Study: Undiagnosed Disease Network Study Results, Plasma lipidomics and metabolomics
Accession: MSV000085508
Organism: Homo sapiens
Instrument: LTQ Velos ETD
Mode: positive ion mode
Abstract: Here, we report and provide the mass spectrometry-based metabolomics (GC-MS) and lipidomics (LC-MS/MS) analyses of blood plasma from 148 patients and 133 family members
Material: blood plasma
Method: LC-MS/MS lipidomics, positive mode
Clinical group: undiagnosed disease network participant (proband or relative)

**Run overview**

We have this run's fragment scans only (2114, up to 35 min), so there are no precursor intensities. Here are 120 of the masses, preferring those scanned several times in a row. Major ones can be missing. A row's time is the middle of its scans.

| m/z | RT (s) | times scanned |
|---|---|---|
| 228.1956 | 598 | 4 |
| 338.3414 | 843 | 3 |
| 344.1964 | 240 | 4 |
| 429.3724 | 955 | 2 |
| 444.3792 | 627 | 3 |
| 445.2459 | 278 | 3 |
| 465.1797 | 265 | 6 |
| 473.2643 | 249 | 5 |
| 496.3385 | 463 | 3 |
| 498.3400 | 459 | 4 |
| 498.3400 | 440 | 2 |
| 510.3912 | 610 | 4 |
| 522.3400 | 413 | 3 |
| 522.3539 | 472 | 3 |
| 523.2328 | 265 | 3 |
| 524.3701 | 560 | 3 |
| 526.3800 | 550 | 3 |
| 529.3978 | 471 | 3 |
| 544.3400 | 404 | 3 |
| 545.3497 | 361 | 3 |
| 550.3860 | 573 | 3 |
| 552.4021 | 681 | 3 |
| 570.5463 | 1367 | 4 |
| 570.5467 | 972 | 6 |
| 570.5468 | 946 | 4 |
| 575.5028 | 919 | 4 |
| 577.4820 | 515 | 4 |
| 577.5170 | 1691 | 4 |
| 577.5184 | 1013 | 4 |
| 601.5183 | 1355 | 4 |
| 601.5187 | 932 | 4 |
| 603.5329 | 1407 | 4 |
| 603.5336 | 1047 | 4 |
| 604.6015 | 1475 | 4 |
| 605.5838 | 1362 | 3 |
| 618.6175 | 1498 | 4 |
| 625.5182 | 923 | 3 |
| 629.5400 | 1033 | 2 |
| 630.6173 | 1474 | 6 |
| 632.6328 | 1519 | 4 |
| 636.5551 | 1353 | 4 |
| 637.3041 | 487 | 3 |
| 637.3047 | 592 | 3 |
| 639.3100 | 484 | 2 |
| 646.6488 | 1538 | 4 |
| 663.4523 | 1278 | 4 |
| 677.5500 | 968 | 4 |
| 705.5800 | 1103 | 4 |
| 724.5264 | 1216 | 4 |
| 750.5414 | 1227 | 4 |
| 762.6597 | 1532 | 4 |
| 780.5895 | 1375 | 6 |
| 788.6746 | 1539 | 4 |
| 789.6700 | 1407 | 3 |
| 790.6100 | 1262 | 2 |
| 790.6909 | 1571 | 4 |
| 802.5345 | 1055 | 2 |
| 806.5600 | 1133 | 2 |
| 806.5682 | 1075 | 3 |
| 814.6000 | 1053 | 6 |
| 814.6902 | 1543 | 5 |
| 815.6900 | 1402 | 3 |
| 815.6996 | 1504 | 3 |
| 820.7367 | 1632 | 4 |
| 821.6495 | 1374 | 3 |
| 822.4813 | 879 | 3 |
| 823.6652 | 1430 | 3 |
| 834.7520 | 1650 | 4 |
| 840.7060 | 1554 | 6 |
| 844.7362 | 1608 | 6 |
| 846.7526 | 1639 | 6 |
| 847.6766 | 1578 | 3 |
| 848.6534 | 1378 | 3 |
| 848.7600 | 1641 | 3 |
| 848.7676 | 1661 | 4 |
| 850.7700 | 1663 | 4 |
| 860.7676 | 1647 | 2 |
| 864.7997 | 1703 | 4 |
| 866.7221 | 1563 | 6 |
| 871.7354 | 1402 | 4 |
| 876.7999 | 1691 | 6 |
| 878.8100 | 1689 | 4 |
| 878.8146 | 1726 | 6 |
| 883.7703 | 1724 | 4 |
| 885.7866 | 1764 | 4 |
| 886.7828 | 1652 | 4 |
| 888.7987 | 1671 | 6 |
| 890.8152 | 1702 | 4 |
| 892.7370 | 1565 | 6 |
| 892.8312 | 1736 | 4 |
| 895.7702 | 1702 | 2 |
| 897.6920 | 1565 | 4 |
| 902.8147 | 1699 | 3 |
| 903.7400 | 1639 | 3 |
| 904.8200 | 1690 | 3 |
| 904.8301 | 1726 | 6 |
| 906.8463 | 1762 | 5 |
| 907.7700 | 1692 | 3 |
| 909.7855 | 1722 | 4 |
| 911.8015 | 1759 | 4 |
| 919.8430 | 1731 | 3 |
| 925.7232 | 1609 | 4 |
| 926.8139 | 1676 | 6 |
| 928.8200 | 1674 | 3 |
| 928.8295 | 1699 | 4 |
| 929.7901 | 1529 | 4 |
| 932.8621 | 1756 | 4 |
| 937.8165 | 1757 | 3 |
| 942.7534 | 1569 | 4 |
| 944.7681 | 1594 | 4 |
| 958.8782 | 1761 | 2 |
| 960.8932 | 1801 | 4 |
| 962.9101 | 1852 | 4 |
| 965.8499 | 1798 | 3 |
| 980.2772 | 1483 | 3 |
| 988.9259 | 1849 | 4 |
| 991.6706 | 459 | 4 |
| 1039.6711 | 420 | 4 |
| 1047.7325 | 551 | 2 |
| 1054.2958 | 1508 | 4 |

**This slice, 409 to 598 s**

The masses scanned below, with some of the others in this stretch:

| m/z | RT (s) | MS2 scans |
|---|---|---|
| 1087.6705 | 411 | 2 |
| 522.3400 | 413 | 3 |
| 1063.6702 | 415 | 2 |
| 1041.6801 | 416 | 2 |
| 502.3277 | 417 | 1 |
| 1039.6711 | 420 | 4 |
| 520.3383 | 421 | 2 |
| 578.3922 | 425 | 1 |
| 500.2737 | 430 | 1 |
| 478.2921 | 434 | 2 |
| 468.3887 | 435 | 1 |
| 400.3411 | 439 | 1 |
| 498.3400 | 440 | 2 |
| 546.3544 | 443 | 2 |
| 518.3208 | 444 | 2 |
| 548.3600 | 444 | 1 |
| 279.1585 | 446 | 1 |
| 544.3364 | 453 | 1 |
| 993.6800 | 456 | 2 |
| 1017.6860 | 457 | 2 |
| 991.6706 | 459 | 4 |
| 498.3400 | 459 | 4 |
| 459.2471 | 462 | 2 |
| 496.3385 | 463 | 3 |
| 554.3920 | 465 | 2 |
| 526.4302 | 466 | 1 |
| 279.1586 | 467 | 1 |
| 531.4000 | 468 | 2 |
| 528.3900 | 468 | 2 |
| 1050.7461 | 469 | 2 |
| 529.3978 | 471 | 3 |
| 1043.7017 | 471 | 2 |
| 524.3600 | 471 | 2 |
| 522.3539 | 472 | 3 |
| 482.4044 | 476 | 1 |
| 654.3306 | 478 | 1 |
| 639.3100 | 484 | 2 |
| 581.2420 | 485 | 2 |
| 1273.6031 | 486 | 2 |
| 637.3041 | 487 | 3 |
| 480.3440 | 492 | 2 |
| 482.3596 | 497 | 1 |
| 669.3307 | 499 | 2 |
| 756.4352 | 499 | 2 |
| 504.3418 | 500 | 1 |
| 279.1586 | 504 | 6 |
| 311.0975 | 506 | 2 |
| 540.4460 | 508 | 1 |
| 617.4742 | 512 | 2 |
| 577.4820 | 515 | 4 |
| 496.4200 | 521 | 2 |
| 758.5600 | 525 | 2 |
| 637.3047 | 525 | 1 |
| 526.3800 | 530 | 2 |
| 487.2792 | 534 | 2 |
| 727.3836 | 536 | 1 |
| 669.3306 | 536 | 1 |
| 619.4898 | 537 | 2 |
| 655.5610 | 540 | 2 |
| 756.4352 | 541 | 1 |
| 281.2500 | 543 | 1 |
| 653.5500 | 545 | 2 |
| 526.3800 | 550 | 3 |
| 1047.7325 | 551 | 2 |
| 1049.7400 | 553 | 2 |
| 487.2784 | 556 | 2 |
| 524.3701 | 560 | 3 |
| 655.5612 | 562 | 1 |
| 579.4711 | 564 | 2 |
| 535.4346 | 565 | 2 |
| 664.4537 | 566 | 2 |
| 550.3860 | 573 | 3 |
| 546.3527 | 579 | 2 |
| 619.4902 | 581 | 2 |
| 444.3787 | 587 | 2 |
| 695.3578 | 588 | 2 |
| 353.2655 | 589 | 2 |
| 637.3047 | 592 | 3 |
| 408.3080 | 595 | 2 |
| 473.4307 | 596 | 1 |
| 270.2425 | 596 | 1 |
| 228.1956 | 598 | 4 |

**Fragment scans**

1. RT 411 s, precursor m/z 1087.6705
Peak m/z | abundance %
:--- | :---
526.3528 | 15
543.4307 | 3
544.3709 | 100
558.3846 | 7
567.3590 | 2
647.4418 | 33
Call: Composition C56H101N2O14P2+; not identified further. Another ion of the same compound would help confirm this. Some main peaks are unassigned, so the spectrum may be mixed.

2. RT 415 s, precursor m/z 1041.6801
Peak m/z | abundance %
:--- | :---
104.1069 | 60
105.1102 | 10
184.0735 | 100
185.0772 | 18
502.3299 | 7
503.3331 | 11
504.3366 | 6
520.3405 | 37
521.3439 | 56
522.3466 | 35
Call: Ion formula probably C52H101N2O14P2+. What was isolated is the M+2 isotope of that ion. Confidence 0.69.

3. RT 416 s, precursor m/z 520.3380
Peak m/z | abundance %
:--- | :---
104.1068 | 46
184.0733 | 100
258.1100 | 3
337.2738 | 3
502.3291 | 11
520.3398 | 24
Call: Fragments are those of a lysophosphatidylcholine. Mass fits LPC 18:2, C26H50NO7P, as [M+H]+. Double-bond position and branching are not determined.
Fragment ions: 104.1068 = C5H14NO+; 184.0733 = C5H15NO4P+; 502.3291 = C26H49NO6P+ loss of H2O; 520.3398 = C26H51NO7P+ precursor

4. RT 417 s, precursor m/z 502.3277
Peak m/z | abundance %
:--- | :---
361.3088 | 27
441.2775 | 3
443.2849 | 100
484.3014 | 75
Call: Ion formula probably C26H49NO6P+. This scan alone may not settle the call.

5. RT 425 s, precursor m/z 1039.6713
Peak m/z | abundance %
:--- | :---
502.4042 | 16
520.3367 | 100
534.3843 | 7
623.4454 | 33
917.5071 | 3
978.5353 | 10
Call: Elutes with scan 3, and the two masses fit one molecule, C26H50NO7P, as [M+H]+ there and [2M+H]+ here. That would make the ion C52H101N2O14P2+.

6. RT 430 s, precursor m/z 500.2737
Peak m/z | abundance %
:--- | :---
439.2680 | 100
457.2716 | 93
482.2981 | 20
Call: Ion formula probably C23H44NNaO7P+. This scan alone may not settle the call.

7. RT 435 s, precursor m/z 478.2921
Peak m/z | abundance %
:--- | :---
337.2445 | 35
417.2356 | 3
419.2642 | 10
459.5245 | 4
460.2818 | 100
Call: Tentatively the lipid LPE 18:2 (C23H44NO7P, [M+H]+). This scan alone may not settle the call. Confidence 0.51.
Fragment ions: 460.2818 = C23H43NO6P+ loss of H2O

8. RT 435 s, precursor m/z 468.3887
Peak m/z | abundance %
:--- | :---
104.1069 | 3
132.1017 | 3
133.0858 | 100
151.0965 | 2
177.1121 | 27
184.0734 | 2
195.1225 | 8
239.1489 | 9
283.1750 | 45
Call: Likely formula C24H50O7 ([M+NH4]+, ion C24H54NO7+). Confidence 0.96. Class: Organooxygen compounds.
Fragment ions: 195.1225 = C8H19O5+; 239.1489 = C10H23O6+; 283.1750 = C12H27O7+

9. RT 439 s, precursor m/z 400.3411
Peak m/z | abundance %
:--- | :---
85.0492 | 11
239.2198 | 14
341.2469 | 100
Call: Ion formula probably C23H46NO4+. Some main peaks are unassigned, so the spectrum may be mixed.

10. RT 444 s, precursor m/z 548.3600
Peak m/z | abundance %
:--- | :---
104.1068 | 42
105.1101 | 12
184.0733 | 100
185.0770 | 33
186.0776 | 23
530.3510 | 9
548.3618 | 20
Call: Ion formula probably C28H53NO7P+. What was isolated is the M+2 isotope of that ion. Confidence 0.51.

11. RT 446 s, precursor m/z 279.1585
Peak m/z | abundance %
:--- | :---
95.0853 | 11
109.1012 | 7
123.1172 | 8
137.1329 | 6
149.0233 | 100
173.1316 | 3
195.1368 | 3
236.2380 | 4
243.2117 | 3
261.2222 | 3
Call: [M+H]+ of C16H22O4; a weak lead is Dibutyl phthalate, CCCCOC(=O)c1ccccc1C(=O)OCCCC or something close to it. Confidence 0.50. Class: Benzene and substituted derivatives.
Fragment ions: 95.0853 = C7H11+; 109.1012 = C8H13+; 123.1172 = C9H15+; 137.1329 = C10H17+; 149.0233 = C8H5O3+

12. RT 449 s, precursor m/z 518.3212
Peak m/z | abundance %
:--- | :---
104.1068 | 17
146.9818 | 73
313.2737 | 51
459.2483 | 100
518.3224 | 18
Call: Tentatively the lipid LPC 16:0 (C24H50NO7P, [M+Na]+). Confidence 0.64.
Fragment ions: 104.1068 = C5H14NO+; 146.9818 = C2H5NaO4P+; 313.2737 = C19H37O3+; 459.2483 = C21H41NaO7P+ loss of C3H9N; 518.3224 = C24H50NNaO7P+ precursor

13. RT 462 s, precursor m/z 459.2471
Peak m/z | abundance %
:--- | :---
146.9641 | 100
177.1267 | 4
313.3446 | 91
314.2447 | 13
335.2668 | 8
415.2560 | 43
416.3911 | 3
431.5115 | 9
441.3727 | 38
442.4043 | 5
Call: Ion formula probably C21H41NaO7P+. This scan alone may not settle the call.

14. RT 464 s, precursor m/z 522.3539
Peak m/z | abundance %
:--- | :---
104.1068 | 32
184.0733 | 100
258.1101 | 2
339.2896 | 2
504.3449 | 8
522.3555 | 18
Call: LPC 18:1, C26H52NO7P, [M+H]+; lysophosphatidylcholine by its class-specific fragments.
Fragment ions: 104.1068 = C5H14NO+; 184.0733 = C5H15NO4P+; 504.3449 = C26H51NO6P+ loss of H2O; 522.3555 = C26H53NO7P+ precursor

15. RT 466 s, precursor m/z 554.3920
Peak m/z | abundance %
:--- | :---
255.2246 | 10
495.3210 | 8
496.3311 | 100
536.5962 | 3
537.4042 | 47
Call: Ion formula probably C26H57N3O7P+. This scan alone may not settle the call.

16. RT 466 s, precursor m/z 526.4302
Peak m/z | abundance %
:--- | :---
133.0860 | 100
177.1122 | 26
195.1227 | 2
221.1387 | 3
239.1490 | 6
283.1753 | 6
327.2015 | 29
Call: Likely formula C27H56O8 ([M+NH4]+, ion C27H60NO8+). Confidence 0.98. Class: Organooxygen compounds.
Fragment ions: 239.1490 = C10H23O6+; 283.1753 = C12H27O7+; 327.2015 = C14H31O8+
Chance of each structure for C27H56O8 [M+NH4]+: CCCCCCCCCCCCCOCCOCCOCCOCCOCCOCCOCCO 0.17; CCCCCCCCCCCC(C)OCCOCCOCCOCCOCCOCCOCCO (in silico) 0.09; something else 0.74

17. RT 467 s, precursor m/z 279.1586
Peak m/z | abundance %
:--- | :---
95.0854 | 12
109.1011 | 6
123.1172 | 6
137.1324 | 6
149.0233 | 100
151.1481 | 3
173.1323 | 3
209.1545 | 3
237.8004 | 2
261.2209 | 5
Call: [M+H]+ of C16H22O4; a weak lead is Dibutyl phthalate, CCCCOC(=O)c1ccccc1C(=O)OCCCC or something close to it. Confidence 0.51. Class: Benzene and substituted derivatives.
Fragment ions: 95.0854 = C7H11+; 109.1011 = C8H13+; 123.1172 = C9H15+; 137.1324 = C10H17+; 149.0233 = C8H5O3+

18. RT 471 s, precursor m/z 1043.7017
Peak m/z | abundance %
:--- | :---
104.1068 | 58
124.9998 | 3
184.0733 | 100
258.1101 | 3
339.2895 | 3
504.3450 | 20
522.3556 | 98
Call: Appears at about the same time as scan 14, and the two masses fit one molecule, C26H52NO7P, as [M+H]+ there and [2M+H]+ here. That would make the ion C52H105N2O14P2+.
Fragment ions: 104.1068 = C5H14NO+; 184.0733 = C5H15NO4P+

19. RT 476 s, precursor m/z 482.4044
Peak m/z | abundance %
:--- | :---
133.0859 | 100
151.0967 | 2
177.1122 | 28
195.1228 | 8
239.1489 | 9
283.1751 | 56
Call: Likely formula C25H52O7 ([M+NH4]+, ion C25H56NO7+). Confidence 0.90. Class: Organooxygen compounds.
Fragment ions: 195.1228 = C8H19O5+; 239.1489 = C10H23O6+; 283.1751 = C12H27O7+
Chance of each structure for C25H52O7 [M+NH4]+: CCCCCCCCCCCCCOCCOCCOCCOCCOCCOCCO 0.24; CCCCCCCCCCCC(C)OCCOCCOCCOCCOCCOCCO (in silico) 0.08; something else 0.68

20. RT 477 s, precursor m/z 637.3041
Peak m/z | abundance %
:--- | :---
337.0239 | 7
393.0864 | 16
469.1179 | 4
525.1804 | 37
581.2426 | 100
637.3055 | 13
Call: Ion formula probably C33H51O8P2+. Another ion of the same compound would help confirm this. Confidence 0.72.
Fragment ions: 337.0239 = C11H15O8P2+; 393.0864 = C15H23O8P2+; 469.1179 = C21H27O8P2+; 525.1804 = C25H35O8P2+; 581.2426 = C29H43O8P2+ loss of C4H8; 637.3055 = C33H51O8P2+ precursor

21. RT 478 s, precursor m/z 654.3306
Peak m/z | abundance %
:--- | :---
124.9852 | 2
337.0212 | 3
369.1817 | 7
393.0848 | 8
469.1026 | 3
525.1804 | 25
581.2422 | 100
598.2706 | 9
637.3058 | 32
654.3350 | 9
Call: Ion formula probably C33H54NO8P2+. Confidence 0.58.
Fragment ions: 369.1817 = C19H30O5P+; 393.0848 = C15H23O8P2+; 525.1804 = C25H35O8P2+; 581.2422 = C29H43O8P2+ loss of C4H11N; 598.2706 = C29H46NO8P2+ loss of C4H8; 637.3058 = C33H51O8P2+ loss of NH3; 654.3350 = C33H54NO8P2+ precursor
Chance of each structure for C33H50O8P2 [M+NH4]+: CC(C)(C)c1ccc(OP2(=O)OCC3(CO2)COP(=O)(Oc2ccc(C(C)(C)C)cc2C(C)(C)C)OC3)c(C(C)(C)C)c1 0.33; something else 0.67

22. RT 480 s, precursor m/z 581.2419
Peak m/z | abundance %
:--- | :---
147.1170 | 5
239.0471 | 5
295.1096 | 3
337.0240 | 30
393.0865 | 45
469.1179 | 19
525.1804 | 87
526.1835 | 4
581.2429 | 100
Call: Losses from the precursor: C4H8 to 525.1804. Low-mass fragments fit 147.1170 C11H15+.

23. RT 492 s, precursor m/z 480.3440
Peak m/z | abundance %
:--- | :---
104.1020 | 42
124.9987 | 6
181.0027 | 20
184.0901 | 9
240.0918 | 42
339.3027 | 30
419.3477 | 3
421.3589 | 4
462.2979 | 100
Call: Ion formula probably C24H51NO6P+.

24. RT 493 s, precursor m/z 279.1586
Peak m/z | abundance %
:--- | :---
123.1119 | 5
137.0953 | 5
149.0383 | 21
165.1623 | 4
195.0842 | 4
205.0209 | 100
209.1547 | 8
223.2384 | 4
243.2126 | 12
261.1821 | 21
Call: Ion formula probably C16H23O4+. Some main peaks are unassigned, so the spectrum may be mixed.

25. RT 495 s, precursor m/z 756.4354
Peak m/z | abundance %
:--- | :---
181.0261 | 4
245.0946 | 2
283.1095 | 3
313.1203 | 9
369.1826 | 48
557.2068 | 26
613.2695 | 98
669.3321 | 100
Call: Candidate ion formulas, none certain: C48H58N3O5+, score 0.08.

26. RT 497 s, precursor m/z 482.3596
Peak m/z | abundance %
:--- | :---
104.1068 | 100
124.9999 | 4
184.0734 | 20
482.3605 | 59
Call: Likely the lipid LPC O-16:0 (C24H52NO6P, [M+H]+). Confidence 0.84.
Fragment ions: 104.1068 = C5H14NO+; 184.0734 = C5H15NO4P+; 482.3605 = C24H53NO6P+ precursor

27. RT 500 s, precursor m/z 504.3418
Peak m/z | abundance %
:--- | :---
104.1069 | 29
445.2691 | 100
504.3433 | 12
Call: Elutes with scan 26, and together they fit one molecule, C24H52NO6P, as [M+H]+ there and [M+Na]+ here. Tentatively the lipid LPC O-16:0 (C24H52NO6P, [M+Na]+). Confidence 0.63.
Fragment ions: 104.1069 = C5H14NO+; 445.2691 = C21H43NaO6P+ loss of C3H9N; 504.3433 = C24H52NNaO6P+ precursor

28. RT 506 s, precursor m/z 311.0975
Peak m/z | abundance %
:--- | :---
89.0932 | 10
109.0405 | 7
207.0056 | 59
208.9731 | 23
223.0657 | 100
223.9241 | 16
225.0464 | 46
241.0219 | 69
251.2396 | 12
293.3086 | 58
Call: Likely siloxane background ion. This scan alone may not settle the call. Confidence 0.93.

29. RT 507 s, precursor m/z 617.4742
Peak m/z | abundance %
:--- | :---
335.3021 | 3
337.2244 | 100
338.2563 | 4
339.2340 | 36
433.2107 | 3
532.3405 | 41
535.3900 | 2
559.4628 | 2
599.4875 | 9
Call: Ion formula probably C36H66NaO6+. This scan alone may not settle the call.

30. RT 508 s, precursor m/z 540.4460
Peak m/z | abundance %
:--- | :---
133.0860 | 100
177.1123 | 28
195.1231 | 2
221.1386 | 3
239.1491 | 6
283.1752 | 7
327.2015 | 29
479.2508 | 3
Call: [M+NH4]+ of C28H58O8; a weak lead is CCCCCCCCCCCCCCOCCOCCOCCOCCOCCOCCOCCO or something close to it. Confidence 0.51. Class: Organooxygen compounds.
Fragment ions: 239.1491 = C10H23O6+; 283.1752 = C12H27O7+; 327.2015 = C14H31O8+

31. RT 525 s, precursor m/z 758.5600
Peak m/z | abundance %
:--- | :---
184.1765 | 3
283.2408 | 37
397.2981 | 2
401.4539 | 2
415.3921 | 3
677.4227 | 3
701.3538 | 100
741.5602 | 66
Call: Composition C38H80NO13+; not identified further. This scan alone may not settle the call. Confidence 0.90.
Fragment ions: 283.2408 = C21H31+

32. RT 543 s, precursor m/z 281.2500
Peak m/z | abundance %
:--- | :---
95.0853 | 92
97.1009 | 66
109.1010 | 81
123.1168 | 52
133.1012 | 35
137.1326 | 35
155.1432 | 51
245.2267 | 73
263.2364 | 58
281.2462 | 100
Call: Unknown.

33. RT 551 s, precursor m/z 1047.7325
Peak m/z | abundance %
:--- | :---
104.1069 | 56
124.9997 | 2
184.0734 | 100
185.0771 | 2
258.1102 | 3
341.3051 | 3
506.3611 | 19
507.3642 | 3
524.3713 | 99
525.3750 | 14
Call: Composition C52H109N2O14P2+; not identified further. Confidence 0.99. Class: Glycerophospholipids.
Fragment ions: 104.1069 = C5H14NO+; 184.0734 = C5H15NO4P+

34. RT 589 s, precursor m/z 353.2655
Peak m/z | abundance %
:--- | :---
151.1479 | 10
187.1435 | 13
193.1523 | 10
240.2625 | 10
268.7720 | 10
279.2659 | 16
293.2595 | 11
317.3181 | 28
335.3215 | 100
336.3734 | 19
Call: Losses from the precursor: C2H2O3 to 279.2659. Low-mass fragments fit 151.1479 C11H19+.

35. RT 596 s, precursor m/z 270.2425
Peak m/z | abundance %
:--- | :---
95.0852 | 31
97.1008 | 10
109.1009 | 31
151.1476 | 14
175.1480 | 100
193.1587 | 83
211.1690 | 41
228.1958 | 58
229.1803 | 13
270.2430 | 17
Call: Composition C16H32NO2+; not identified further. Confidence 0.99.
Fragment ions: 95.0852 = C7H11+; 97.1008 = C7H13+; 109.1009 = C8H13+; 151.1476 = C11H19+; 175.1480 = C13H19+; 193.1587 = C13H21O+; 211.1690 = C13H23O2+ loss of C3H9N; 228.1958 = C13H26NO2+ loss of C3H6; 270.2430 = C16H32NO2+ precursor

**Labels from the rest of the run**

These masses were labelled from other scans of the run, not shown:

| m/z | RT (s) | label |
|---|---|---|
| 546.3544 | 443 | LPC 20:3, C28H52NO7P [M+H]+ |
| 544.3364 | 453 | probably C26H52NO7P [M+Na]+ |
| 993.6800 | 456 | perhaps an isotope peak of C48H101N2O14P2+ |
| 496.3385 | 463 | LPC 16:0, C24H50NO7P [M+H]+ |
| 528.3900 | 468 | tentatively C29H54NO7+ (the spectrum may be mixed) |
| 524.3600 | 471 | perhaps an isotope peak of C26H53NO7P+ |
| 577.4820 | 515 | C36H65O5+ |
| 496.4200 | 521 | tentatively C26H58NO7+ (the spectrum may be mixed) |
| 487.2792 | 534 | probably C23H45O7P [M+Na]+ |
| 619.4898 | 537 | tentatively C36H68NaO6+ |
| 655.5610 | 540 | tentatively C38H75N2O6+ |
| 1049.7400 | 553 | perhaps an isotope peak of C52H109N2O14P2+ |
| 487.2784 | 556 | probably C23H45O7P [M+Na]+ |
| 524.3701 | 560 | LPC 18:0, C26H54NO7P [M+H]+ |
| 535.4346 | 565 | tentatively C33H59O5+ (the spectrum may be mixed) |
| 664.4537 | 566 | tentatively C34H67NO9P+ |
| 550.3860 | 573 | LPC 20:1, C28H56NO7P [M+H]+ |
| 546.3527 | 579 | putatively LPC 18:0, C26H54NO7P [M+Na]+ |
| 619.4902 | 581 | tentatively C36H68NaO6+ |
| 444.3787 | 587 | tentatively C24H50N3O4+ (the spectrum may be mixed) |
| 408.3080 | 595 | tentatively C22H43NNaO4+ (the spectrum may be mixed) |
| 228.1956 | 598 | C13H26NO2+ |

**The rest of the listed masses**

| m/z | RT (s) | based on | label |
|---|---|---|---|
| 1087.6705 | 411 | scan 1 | probably C56H101N2O14P2+ (the spectrum may be mixed) |
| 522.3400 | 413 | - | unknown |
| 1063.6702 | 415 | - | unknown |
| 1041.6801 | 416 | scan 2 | perhaps an isotope peak of C52H101N2O14P2+ |
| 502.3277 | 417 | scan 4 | tentatively C26H49NO6P+ |
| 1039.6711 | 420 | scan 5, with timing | probably [2M+H]+ of the molecule that gives 520.3383 (LPC 18:2) |
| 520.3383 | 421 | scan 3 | LPC 18:2, C26H50NO7P [M+H]+ |
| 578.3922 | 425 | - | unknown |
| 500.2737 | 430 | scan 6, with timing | probably [M+Na]+ of the molecule that gives 478.2921 (tentatively LPE 18:2) |
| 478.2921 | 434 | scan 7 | tentatively LPE 18:2, C23H44NO7P [M+H]+ |
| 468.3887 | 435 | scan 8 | probably C24H50O7 [M+NH4]+ |
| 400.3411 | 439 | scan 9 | tentatively C23H46NO4+ (the spectrum may be mixed) |
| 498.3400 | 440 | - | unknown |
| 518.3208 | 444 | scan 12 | tentatively LPC 16:0, C24H50NO7P [M+Na]+ |
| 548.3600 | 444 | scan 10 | perhaps an isotope peak of C28H53NO7P+ |
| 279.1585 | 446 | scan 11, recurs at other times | tentatively Dibutyl phthalate or an isomer, C16H22O4 [M+H]+, usually a lab contaminant (perhaps background, or a peak's tail) |
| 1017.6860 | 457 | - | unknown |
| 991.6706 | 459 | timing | probably [2M+H]+ of the molecule that gives 496.3385 (LPC 16:0) |
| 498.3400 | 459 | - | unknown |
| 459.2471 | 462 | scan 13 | tentatively C21H41NaO7P+ |
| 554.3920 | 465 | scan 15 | tentatively C26H57N3O7P+ |
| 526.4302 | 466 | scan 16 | probably C27H56O8 [M+NH4]+ |
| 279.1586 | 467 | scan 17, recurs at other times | tentatively Dibutyl phthalate or an isomer, C16H22O4 [M+H]+, usually a lab contaminant (perhaps background, or a peak's tail) |
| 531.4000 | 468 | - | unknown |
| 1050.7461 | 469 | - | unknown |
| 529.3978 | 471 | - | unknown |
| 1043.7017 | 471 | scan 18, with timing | probably [2M+H]+ of the molecule that gives 522.3539 (LPC 18:1) |
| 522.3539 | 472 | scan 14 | LPC 18:1, C26H52NO7P [M+H]+ |
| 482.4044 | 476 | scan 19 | probably C25H52O7 [M+NH4]+ |
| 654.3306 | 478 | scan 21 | tentatively C33H54NO8P2+ |
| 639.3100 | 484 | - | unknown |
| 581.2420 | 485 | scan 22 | unknown |
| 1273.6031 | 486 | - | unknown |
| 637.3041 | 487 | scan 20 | tentatively C33H51O8P2+ |
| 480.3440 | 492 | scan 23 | tentatively C24H51NO6P+ |
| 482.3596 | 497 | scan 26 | likely LPC O-16:0, C24H52NO6P [M+H]+ |
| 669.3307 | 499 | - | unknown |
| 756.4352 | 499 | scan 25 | unknown |
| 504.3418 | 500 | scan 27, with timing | probably [M+Na]+ of the molecule that gives 482.3596 (likely LPC O-16:0) |
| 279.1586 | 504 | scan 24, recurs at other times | tentatively C16H23O4+ (the spectrum may be mixed) (perhaps background, or a peak's tail) |
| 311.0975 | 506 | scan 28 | probably a siloxane background ion |
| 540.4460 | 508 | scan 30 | tentatively CCCCCCCCCCCCCCOCCOCCOCCOCCOCCOCCOCCO or an isomer, C28H58O8 [M+NH4]+, usually a lab contaminant |
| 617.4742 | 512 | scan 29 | tentatively C36H66NaO6+ |
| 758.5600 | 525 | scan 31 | probably C38H80NO13+ |
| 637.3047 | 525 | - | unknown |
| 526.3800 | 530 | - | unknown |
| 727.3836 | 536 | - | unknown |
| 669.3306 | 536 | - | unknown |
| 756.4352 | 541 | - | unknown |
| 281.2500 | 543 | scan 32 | unknown |
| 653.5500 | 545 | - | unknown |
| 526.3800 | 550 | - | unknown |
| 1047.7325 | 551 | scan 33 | C52H109N2O14P2+ |
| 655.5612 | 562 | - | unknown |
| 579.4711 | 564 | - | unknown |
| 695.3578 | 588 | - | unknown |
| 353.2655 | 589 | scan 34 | unknown |
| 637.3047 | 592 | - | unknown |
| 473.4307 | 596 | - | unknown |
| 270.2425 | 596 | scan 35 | C16H32NO2+ |

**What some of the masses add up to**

- At 421 s, 2 masses probably come from one molecule, LPC 18:2 (C26H50NO7P): 520.3383 [M+H]+ and 1039.6711 [2M+H]+.
- At 434 s, 2 masses probably come from one molecule, tentatively LPE 18:2 (C23H44NO7P): 478.2921 [M+H]+ and 500.2737 [M+Na]+.
- At 463 s, 2 masses probably come from one molecule, LPC 16:0 (C24H50NO7P): 496.3385 [M+H]+ and 991.6706 [2M+H]+.
- At 472 s, 2 masses probably come from one molecule, LPC 18:1 (C26H52NO7P): 522.3539 [M+H]+ and 1043.7017 [2M+H]+.
- At 497 s, 2 masses probably come from one molecule, likely LPC O-16:0 (C24H52NO6P): 482.3596 [M+H]+ and 504.3418 [M+Na]+.